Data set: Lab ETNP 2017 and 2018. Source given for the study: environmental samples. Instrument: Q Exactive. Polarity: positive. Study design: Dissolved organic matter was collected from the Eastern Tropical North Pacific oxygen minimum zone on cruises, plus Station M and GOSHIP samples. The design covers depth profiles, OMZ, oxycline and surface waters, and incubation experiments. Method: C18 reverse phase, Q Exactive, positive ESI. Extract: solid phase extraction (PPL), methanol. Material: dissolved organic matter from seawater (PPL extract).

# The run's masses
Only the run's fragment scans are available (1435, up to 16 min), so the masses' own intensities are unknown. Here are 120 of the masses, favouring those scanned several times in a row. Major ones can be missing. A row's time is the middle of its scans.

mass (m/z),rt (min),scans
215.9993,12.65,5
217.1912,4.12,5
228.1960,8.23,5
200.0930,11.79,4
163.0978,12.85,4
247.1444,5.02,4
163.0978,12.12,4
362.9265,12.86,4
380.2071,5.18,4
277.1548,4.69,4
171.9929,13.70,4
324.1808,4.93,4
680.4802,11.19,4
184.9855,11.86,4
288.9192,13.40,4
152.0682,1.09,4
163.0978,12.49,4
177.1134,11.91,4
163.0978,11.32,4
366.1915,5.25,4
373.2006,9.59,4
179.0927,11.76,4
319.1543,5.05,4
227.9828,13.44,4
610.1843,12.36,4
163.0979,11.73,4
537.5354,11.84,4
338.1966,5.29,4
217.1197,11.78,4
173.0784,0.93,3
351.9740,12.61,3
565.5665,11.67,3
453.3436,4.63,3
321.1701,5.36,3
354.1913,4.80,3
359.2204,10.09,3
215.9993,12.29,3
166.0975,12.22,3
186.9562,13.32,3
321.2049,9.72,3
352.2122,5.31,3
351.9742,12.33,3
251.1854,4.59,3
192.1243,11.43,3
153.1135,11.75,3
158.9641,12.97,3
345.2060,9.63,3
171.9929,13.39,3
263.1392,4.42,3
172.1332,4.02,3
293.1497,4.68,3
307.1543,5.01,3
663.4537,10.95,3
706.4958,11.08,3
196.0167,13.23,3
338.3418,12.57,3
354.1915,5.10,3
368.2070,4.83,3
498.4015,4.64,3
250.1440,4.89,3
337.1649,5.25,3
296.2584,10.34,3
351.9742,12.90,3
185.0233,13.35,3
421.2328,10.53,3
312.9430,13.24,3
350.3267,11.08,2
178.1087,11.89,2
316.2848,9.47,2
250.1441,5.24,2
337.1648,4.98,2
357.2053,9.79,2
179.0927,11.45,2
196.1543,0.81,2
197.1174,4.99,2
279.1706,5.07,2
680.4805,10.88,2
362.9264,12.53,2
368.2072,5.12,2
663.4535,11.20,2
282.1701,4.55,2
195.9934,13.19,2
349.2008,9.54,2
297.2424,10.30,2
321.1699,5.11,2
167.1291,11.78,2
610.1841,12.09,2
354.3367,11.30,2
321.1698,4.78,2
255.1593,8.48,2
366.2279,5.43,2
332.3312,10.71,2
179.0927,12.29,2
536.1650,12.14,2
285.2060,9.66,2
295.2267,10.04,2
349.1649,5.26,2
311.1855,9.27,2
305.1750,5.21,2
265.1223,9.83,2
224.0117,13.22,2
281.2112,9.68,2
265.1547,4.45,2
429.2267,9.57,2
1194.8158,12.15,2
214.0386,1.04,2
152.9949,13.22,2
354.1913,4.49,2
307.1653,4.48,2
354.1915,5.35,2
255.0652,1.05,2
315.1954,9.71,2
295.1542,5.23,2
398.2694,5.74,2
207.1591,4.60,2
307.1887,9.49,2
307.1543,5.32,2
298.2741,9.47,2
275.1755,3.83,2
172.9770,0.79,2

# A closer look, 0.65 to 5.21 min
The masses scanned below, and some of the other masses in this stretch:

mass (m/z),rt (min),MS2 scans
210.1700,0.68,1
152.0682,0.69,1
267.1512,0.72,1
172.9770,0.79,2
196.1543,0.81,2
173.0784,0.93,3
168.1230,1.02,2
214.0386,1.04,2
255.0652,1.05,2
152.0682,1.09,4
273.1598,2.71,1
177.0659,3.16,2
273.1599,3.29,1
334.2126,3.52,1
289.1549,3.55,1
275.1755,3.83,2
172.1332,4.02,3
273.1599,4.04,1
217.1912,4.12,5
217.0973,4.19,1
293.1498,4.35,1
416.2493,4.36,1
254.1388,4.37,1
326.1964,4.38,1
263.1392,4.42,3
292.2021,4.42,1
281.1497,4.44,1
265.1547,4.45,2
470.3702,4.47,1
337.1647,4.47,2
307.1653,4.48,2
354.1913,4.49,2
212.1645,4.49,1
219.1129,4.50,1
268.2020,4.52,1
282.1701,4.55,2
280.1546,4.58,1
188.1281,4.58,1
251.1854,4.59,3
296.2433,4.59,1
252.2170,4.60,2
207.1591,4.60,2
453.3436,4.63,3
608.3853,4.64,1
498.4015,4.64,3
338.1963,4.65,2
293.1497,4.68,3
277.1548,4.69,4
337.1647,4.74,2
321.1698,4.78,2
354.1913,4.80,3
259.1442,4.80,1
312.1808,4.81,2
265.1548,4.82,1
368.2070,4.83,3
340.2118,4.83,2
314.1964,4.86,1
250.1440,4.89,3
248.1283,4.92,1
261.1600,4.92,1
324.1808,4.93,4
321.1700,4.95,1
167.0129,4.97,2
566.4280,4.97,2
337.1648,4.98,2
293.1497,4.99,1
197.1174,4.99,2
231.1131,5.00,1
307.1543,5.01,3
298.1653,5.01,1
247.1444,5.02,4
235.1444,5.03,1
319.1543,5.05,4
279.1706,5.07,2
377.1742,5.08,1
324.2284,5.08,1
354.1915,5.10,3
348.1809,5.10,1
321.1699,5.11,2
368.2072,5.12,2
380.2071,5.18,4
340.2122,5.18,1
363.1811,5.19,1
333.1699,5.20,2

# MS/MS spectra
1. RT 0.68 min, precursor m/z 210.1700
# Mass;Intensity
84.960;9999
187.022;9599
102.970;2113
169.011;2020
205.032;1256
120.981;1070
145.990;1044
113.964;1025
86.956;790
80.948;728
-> Tentative composition C9H24NO4+. This ion alone may not settle the call. Much of the strong signal is not assigned to this ion.

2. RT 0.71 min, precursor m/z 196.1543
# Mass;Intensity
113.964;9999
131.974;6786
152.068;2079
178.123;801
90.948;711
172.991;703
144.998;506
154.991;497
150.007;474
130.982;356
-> Tentative composition C8H22NO4+. The call may need more than this one scan. Much of the strong signal is not assigned to this ion.

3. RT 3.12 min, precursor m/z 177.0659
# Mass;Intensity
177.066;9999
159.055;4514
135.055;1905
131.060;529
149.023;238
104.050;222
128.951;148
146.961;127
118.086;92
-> Ion C9H9N2O2+, likely [M+H]+ of C9H8N2O2; structure open. Estimated probability 0.92.
Peak formulas, by exact mass: 177.066: C9H9N2O2+ (precursor) | 159.055: C9H7N2O+ loss of H2O | 135.055: C7H7N2O+ loss of C2H2O | 131.060: C8H7N2+ loss of CH2O2 | 104.050: C7H6N+ loss of C2H3NO2

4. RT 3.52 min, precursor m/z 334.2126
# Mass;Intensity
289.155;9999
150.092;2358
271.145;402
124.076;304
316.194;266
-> Tentative composition C18H28N3O3+. Estimated probability 0.80.
Peak formulas, by exact mass: 289.155: C16H21N2O3+ loss of C2H7N | 271.145: C16H19N2O2+ | 150.092: C9H12NO+

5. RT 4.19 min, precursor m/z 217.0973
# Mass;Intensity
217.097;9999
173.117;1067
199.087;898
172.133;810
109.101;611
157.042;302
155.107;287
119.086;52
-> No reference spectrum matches. Formula: undetermined. Losses from the precursor: H2O to 199.087. Fragments with one fitting formula: 155.107 C9H15O2+, 109.101 C8H13+.

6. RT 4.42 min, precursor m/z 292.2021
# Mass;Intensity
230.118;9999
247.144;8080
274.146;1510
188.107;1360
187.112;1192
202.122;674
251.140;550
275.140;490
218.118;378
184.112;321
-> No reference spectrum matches. Ranked ion formulas (unconfirmed): C16H26N3O2+, score 0.16. Losses from the precursor: C2H7N to 247.144.

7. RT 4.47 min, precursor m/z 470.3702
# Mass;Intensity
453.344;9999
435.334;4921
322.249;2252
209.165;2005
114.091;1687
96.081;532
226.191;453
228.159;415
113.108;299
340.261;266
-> Tentatively O=C1CCCCCNC(=O)CCCCCNC(=O)CCCCCNC(=O)CCCCCN1 (C24H44N4O4, [M+NH4]+). Estimated probability 0.63. Likely class: Lactams.
Candidates for C24H44N4O4 [M+NH4]+, with the chance of each: O=C1CCCCCNC(=O)CCCCCNC(=O)CCCCCNC(=O)CCCCCN1, p=0.63 | something else, p=0.37
Peak formulas, by exact mass: 453.344: C24H45N4O4+ loss of NH3 | 435.334: C24H43N4O3+ loss of H2O + NH3 | 322.249: C18H32N3O2+ | 228.159: C12H22NO3+ | 226.191: C12H24N3O+ | 209.165: C12H21N2O+ | 114.091: C6H12NO+ | 96.081: C6H10N+

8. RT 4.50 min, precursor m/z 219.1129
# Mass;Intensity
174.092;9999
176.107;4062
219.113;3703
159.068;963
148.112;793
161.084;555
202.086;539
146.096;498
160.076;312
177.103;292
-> Ion C12H15N2O2+, likely [M+H]+ of C12H14N2O2; structure open. Estimated probability 0.96. Likely class: Indoles and derivatives.
Peak formulas, by exact mass: 219.113: C12H15N2O2+ (precursor) | 202.086: C12H12NO2+ loss of NH3 | 176.107: C11H14NO+ loss of HNCO | 174.092: C11H12NO+ loss of CH3NO | 148.112: C10H14N+ loss of C2HNO2 | 146.096: C10H12N+ loss of C2H3NO2

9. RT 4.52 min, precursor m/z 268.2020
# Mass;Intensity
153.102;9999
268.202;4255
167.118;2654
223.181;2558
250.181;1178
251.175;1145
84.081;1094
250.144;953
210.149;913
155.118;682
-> Tentative composition C14H26N3O2+. Estimated probability 0.78.
Peak formulas, by exact mass: 268.202: C14H26N3O2+ (precursor) | 251.175: C14H23N2O2+ loss of NH3 | 223.181: C13H23N2O+ loss of CH3NO | 210.149: C12H20NO2+ loss of C2H6N2 | 167.118: C9H15N2O+ | 155.118: C8H15N2O+ | 153.102: C8H13N2O+ | 84.081: C5H10N+

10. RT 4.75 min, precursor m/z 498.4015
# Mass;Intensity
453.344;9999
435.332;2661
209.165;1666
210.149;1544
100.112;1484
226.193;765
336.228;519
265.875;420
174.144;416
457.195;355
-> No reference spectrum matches. Formula: undetermined. Losses from the precursor: C2H7N to 453.344. Fragments with one fitting formula: 100.112 C6H14N+.

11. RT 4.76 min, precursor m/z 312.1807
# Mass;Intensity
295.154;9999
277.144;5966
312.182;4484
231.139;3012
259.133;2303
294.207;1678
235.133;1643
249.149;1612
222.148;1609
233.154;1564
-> The ion is C16H26NO5+. Estimated probability 1.00.
Peak formulas, by exact mass: 312.182: C16H26NO5+ (precursor) | 295.154: C16H23O5+ loss of NH3 | 277.144: C16H21O4+ loss of H2O + NH3 | 259.133: C16H19O3+ loss of 2 H2O + NH3 | 249.149: C15H21O3+ loss of CH5NO2 | 235.133: C14H19O3+ loss of C2H7NO2 | 233.154: C15H21O2+ loss of CH5NO3 | 231.139: C15H19O2+ | 222.148: C13H20NO2+ loss of C3H6O3

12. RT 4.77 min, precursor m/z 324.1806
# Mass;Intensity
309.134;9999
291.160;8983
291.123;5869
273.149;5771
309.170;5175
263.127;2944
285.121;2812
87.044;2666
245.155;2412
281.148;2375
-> Tentative composition C17H26NO5+.

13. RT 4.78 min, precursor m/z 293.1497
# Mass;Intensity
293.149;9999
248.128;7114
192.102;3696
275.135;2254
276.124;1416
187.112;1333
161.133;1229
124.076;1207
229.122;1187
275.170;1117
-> Ion C15H21N2O4+, likely [M+H]+ of C15H20N2O4; structure open. This scan alone may not settle the call. Estimated probability 0.75.
Peak formulas, by exact mass: 293.149: C15H21N2O4+ (precursor) | 276.124: C15H18NO4+ loss of NH3 | 248.128: C14H18NO3+ loss of CH3NO | 192.102: C11H14NO2+ | 187.112: C13H15O+ | 161.133: C12H17+ | 124.076: C7H10NO+

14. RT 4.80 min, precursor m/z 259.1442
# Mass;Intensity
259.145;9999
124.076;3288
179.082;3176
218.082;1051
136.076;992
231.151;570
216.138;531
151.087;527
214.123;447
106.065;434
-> The ion is C15H19N2O2+. Estimated probability 0.99.
Peak formulas, by exact mass: 259.145: C15H19N2O2+ (precursor) | 216.138: C14H18NO+ loss of HNCO | 214.123: C14H16NO+ loss of CH3NO | 179.082: C9H11N2O2+ loss of C6H8 | 151.087: C8H11N2O+ | 136.076: C8H10NO+ | 124.076: C7H10NO+ | 106.065: C7H8N+

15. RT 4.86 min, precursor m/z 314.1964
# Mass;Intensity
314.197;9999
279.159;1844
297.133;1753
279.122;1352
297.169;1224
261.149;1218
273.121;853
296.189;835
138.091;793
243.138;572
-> The ion is C16H28NO5+. Estimated probability 0.91.
Peak formulas, by exact mass: 314.197: C16H28NO5+ (precursor) | 297.169: C16H25O5+ loss of NH3 | 279.159: C16H23O4+ loss of H2O + NH3 | 261.149: C16H21O3+ loss of 2 H2O + NH3 | 243.138: C16H19O2+

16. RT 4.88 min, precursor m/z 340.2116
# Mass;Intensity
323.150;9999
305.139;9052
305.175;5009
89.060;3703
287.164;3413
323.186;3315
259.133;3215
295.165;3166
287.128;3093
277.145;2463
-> Ion C18H30NO5+, likely [M+NH4]+ of C18H26O5; structure open. Estimated probability 0.96.
Peak formulas, by exact mass: 323.186: C18H27O5+ loss of NH3 | 305.175: C18H25O4+ loss of H2O + NH3 | 287.164: C18H23O3+ loss of 2 H2O + NH3 | 259.133: C16H19O3+

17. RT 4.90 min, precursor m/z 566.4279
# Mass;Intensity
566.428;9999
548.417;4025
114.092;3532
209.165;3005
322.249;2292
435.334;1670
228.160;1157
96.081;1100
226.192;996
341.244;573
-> Tentatively O=C1CCCCCNC(=O)CCCCCNC(=O)CCCCCNC(=O)CCCCCNC(=O)CCCCCN1 (C30H55N5O5, [M+H]+). Estimated probability 0.58.
Candidates for C30H55N5O5 [M+H]+, with the chance of each: O=C1CCCCCNC(=O)CCCCCNC(=O)CCCCCNC(=O)CCCCCNC(=O)CCCCCN1, p=0.58 | something else, p=0.42
Peak formulas, by exact mass: 566.428: C30H56N5O5+ (precursor) | 548.417: C30H54N5O4+ loss of H2O | 435.334: C24H43N4O3+ | 341.244: C18H33N2O4+ | 322.249: C18H32N3O2+ | 228.160: C12H22NO3+ | 226.192: C12H24N3O+ | 209.165: C12H21N2O+ | 114.092: C6H12NO+ | 96.081: C6H10N+

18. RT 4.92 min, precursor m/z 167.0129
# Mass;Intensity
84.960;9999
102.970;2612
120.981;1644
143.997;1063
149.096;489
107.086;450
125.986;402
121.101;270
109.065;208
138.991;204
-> Likely inorganic or metal-containing ion. Estimated probability 0.80.

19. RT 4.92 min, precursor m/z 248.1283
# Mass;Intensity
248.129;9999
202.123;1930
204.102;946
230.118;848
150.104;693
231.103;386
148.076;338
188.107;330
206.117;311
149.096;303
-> The ion is C14H18NO3+. Estimated probability 1.00.
Peak formulas, by exact mass: 248.129: C14H18NO3+ (precursor) | 230.118: C14H16NO2+ loss of H2O | 206.117: C12H16NO2+ loss of C2H2O | 204.102: C12H14NO2+ loss of C2H4O | 202.123: C13H16NO+ loss of CH2O2 | 188.107: C12H14NO+ loss of C2H4O2 | 150.104: C10H14O+• | 149.096: C10H13O+ loss of C4H5NO2 | 148.076: C9H10NO+

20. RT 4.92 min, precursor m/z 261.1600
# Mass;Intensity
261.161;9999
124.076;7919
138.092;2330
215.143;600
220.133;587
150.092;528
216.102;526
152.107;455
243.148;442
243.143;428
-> The ion is C15H21N2O2+. Estimated probability 0.99.
Peak formulas, by exact mass: 261.161: C15H21N2O2+ (precursor) | 220.133: C13H18NO2+ loss of C2H3N | 216.102: C13H14NO2+ loss of C2H7N | 152.107: C9H14NO+ | 150.092: C9H12NO+ | 138.092: C8H12NO+ | 124.076: C7H10NO+

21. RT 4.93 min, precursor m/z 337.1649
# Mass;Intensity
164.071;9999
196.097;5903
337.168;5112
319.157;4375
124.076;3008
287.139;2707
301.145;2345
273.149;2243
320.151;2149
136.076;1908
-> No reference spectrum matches. Formula: undetermined. Losses from the precursor: 2 H2O to 301.145, CH2O2 + H2O to 273.149. Fragments with one fitting formula: 136.076 C8H10NO+, 124.076 C7H10NO+. Commonly read as 136.076 (tyrosine immonium), though other structures fit.

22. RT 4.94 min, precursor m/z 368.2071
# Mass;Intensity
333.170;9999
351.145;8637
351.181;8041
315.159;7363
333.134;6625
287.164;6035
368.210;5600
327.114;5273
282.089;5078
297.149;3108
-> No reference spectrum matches. Formula: undetermined. Losses from the precursor: NH3 to 351.181, H2O + NH3 to 333.170.

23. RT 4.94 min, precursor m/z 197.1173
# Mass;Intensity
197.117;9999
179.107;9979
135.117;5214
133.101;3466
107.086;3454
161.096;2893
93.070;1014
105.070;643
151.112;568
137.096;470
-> Neutral formula C11H16O3 ([M+H]+); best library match Loliolide, SMILES CC1(C)CC(O)CC2(C)OC(=O)C=C12. (Organoheterocyclic compounds / Benzofurans).
Peak formulas, by exact mass: 197.117: C11H17O3+ (precursor) | 179.107: C11H15O2+ loss of H2O | 161.096: C11H13O+ loss of 2 H2O | 151.112: C10H15O+ loss of CH2O2 | 137.096: C9H13O+ loss of C2H4O2 | 135.117: C10H15+ loss of CH2O3 | 133.101: C10H13+ loss of CH2O2 + H2O | 107.086: C8H11+ loss of C3H6O3 | 105.070: C8H9+ loss of C3H8O3 | 93.070: C7H9+

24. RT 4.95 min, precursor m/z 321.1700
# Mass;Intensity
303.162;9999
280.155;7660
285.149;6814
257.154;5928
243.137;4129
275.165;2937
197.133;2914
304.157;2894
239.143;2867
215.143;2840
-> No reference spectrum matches. Formula: undetermined. Losses from the precursor: 2 H2O to 285.149, CH2O2 to 275.165, CH2O2 + H2O to 257.154.

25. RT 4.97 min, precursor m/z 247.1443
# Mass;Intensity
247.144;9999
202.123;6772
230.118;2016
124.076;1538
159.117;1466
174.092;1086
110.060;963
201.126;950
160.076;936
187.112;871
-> The ion is C14H19N2O2+. This scan alone may not settle the call. Estimated probability 0.95.
Peak formulas, by exact mass: 247.144: C14H19N2O2+ (precursor) | 230.118: C14H16NO2+ loss of NH3 | 202.123: C13H16NO+ loss of CH3NO | 187.112: C13H15O+ loss of CH4N2O | 174.092: C11H12NO+ loss of C3H7NO | 160.076: C10H10NO+ loss of C4H9NO | 159.117: C12H15+ loss of C2H4N2O2 | 124.076: C7H10NO+ | 110.060: C6H8NO+

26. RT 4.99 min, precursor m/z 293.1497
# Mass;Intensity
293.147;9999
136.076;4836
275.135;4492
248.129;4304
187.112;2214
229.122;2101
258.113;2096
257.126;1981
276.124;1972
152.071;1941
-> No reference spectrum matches. Formula: undetermined. Losses from the precursor: NH3 to 276.124, H2O + NH3 to 258.113, CH3NO to 248.129. Fragments with one fitting formula: 152.071 C8H10NO2+, 136.076 C8H10NO+. Commonly read as 136.076 (tyrosine immonium), though other structures fit.

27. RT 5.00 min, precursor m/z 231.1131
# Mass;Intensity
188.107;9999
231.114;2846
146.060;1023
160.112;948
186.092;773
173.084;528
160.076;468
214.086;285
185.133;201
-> Ion C13H15N2O2+, likely [M+H]+ of C13H14N2O2; structure open. Estimated probability 0.75.
Peak formulas, by exact mass: 231.114: C13H15N2O2+ (precursor) | 188.107: C12H14NO+ loss of HNCO | 186.092: C12H12NO+ loss of CH3NO | 160.112: C11H14N+ loss of C2HNO2 | 160.076: C10H10NO+ loss of C3H5NO | 146.060: C9H8NO+ loss of C4H7NO

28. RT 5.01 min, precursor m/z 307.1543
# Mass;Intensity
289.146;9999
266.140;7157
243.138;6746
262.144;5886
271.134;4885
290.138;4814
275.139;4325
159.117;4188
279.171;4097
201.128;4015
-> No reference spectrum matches. Formula: undetermined. Losses from the precursor: 2 H2O to 271.134, CH2O2 + H2O to 243.138. Fragments with one fitting formula: 159.117 C12H15+.

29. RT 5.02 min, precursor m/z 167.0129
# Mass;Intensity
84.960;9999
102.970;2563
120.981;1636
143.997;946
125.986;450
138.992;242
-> Likely inorganic or metal-containing ion. Estimated probability 0.80.

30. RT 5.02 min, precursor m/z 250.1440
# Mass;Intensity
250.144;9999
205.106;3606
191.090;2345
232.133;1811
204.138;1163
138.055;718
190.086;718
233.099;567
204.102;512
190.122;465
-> The ion is C14H20NO3+.

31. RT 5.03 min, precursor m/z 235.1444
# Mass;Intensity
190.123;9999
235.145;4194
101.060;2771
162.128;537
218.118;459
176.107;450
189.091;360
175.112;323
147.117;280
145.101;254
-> Ion C13H19N2O2+, likely [M+H]+ of C13H18N2O2; structure open. Estimated probability 0.86.
Peak formulas, by exact mass: 235.145: C13H19N2O2+ (precursor) | 218.118: C13H16NO2+ loss of NH3 | 190.123: C12H16NO+ loss of CH3NO | 176.107: C11H14NO+ loss of C2H5NO | 162.128: C11H16N+ loss of C2H3NO2 | 101.060: C5H9O2+

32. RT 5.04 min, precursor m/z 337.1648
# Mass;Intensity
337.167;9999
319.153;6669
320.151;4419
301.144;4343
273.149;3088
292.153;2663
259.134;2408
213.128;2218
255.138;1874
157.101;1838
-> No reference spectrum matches. Formula: undetermined. Losses from the precursor: H2O to 319.153, 2 H2O to 301.144, CH2O2 + H2O to 273.149, C6H12O6 to 157.101. Fragments with one fitting formula: 157.101 C12H13+.

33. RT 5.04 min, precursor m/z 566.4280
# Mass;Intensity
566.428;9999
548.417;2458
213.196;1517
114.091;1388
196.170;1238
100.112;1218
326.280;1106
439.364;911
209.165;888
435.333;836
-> Ion C30H56N5O5+, likely [M+H]+ of C30H55N5O5; structure open. Estimated probability 0.95. Likely class: Lactams.
Peak formulas, by exact mass: 566.428: C30H56N5O5+ (precursor) | 548.417: C30H54N5O4+ loss of H2O | 439.364: C24H47N4O3+ | 435.333: C24H43N4O3+ | 326.280: C18H36N3O2+ | 213.196: C12H25N2O+ | 209.165: C12H21N2O+ | 196.170: C12H22NO+ | 114.091: C6H12NO+ | 100.112: C6H14N+

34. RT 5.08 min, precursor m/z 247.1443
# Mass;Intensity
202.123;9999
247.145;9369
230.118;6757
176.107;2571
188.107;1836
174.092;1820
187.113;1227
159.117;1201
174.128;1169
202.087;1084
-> The ion is C14H19N2O2+. Estimated probability 0.97.
Peak formulas, by exact mass: 247.145: C14H19N2O2+ (precursor) | 230.118: C14H16NO2+ loss of NH3 | 202.123: C13H16NO+ loss of CH3NO | 202.087: C12H12NO2+ loss of C2H7N | 188.107: C12H14NO+ loss of C2H5NO | 187.113: C13H15O+ loss of CH4N2O | 176.107: C11H14NO+ loss of C3H5NO | 174.128: C12H16N+ loss of C2H3NO2 | 174.092: C11H12NO+ loss of C3H7NO | 159.117: C12H15+ loss of C2H4N2O2

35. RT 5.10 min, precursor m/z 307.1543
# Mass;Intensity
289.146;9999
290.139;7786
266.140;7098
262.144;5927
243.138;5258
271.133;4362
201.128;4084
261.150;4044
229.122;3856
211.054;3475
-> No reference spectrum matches. Formula: undetermined. Losses from the precursor: 2 H2O to 271.133, CH2O2 to 261.150, CH2O2 + H2O to 243.138.

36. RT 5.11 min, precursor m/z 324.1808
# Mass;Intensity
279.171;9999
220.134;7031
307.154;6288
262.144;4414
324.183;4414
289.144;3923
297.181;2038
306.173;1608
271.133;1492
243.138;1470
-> The ion is C17H26NO5+. Estimated probability 0.99.
Peak formulas, by exact mass: 324.183: C17H26NO5+ (precursor) | 307.154: C17H23O5+ loss of NH3 | 289.144: C17H21O4+ loss of H2O + NH3 | 271.133: C17H19O3+ loss of 2 H2O + NH3 | 262.144: C15H20NO3+ loss of C2H6O2 | 243.138: C16H19O2+ | 220.134: C13H18NO2+

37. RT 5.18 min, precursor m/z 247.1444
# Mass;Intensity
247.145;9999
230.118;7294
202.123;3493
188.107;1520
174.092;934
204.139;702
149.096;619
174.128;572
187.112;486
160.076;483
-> The ion is C14H19N2O2+. Estimated probability 0.97.
Peak formulas, by exact mass: 247.145: C14H19N2O2+ (precursor) | 230.118: C14H16NO2+ loss of NH3 | 204.139: C13H18NO+ loss of HNCO | 202.123: C13H16NO+ loss of CH3NO | 188.107: C12H14NO+ loss of C2H5NO | 187.112: C13H15O+ loss of CH4N2O | 174.128: C12H16N+ loss of C2H3NO2 | 174.092: C11H12NO+ loss of C3H7NO | 160.076: C10H10NO+ loss of C4H9NO | 149.096: C10H13O+ loss of C4H6N2O

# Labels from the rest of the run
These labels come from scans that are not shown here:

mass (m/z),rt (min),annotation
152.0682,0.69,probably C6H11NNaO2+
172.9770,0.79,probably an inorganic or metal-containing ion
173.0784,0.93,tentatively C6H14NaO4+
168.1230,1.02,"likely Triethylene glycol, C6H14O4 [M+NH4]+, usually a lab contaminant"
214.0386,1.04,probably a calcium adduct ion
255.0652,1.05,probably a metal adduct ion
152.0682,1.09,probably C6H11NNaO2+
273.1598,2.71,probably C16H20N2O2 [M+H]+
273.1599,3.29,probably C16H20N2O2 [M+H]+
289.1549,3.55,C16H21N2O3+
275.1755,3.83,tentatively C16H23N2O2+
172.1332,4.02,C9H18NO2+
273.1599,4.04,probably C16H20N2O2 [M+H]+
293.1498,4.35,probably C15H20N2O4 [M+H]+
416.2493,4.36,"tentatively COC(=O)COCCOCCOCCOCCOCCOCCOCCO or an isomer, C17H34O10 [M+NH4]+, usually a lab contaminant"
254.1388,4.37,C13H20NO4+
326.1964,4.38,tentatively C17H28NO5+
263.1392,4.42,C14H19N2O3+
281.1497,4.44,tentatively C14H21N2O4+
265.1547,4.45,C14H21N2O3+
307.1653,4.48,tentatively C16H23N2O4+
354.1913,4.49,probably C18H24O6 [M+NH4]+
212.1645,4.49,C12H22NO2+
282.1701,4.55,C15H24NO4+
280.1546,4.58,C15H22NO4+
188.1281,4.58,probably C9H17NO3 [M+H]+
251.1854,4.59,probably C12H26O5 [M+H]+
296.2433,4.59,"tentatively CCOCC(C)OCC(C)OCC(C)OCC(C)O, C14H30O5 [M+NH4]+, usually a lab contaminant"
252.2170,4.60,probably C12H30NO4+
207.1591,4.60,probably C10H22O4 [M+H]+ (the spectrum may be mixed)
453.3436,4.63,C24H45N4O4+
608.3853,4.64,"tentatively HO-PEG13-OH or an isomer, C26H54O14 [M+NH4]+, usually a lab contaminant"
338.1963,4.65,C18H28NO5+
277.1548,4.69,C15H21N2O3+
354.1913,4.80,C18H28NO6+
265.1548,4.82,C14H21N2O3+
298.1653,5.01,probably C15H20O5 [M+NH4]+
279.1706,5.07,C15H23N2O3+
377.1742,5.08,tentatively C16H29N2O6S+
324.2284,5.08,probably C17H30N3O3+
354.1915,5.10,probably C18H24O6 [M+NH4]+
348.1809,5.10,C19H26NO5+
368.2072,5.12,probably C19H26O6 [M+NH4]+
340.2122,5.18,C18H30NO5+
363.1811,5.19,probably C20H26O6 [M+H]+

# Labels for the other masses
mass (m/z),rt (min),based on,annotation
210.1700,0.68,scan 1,tentatively C9H24NO4+ (the spectrum may be mixed)
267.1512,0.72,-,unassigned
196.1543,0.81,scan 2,tentatively C8H22NO4+ (the spectrum may be mixed)
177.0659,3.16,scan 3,probably C9H8N2O2 [M+H]+
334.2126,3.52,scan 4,tentatively C18H28N3O3+
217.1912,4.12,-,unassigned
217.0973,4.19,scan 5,unassigned
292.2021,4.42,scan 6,unassigned
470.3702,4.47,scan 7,"tentatively O=C1CCCCCNC(=O)CCCCCNC(=O)CCCCCNC(=O)CCCCCN1, C24H44N4O4 [M+NH4]+, usually a lab contaminant"
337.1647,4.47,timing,probably [M+H]+ of the molecule that gives 354.1913 (C18H24O6)
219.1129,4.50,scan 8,probably C12H14N2O2 [M+H]+
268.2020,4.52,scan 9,tentatively C14H26N3O2+
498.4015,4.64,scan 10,unassigned
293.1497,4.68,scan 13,probably C15H20N2O4 [M+H]+
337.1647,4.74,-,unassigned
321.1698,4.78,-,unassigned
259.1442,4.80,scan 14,C15H19N2O2+
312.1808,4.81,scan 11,C16H26NO5+
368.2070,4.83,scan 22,unassigned
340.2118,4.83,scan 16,probably C18H26O5 [M+NH4]+
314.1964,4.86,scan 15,C16H28NO5+
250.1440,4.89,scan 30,probably C14H20NO3+
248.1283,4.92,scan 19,C14H18NO3+
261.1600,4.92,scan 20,C15H21N2O2+
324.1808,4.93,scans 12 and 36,tentatively C17H26NO5+
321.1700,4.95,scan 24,unassigned
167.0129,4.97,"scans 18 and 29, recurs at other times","probably an inorganic or metal-containing ion (perhaps background, or a peak's tail)"
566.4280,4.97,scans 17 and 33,"tentatively O=C1CCCCCNC(=O)CCCCCNC(=O)CCCCCNC(=O)CCCCCNC(=O)CCCCCN1, C30H55N5O5 [M+H]+, usually a lab contaminant"
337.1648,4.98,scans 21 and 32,unassigned
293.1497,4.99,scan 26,unassigned
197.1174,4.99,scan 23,"putatively Loliolide, C11H16O3 [M+H]+"
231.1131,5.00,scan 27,probably C13H14N2O2 [M+H]+
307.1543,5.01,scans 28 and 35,unassigned
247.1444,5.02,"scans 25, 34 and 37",probably C14H19N2O2+
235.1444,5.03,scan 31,probably C13H18N2O2 [M+H]+
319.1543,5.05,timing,probably [M+H-H2O]+ of the molecule that gives 354.1915 (C18H24O6)
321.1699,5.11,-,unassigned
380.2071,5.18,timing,probably [M+NH4]+ of the molecule that gives 363.1811 (C20H26O6)
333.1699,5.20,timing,probably [M+H-H2O]+ of the molecule that gives 368.2072 (C19H26O6)

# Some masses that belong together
- At 4.49 min, 2 masses probably come from one molecule, C18H24O6: 354.1913 [M+NH4]+ and 337.1647 [M+H]+.
- At 5.10 min, 2 masses probably come from one molecule, C18H24O6: 354.1915 [M+NH4]+ and 319.1543 [M+H-H2O]+.
- At 5.12 min, 2 masses probably come from one molecule, C19H26O6: 368.2072 [M+NH4]+ and 333.1699 [M+H-H2O]+.
- At 5.19 min, 2 masses probably come from one molecule, C20H26O6: 363.1811 [M+H]+ and 380.2071 [M+NH4]+.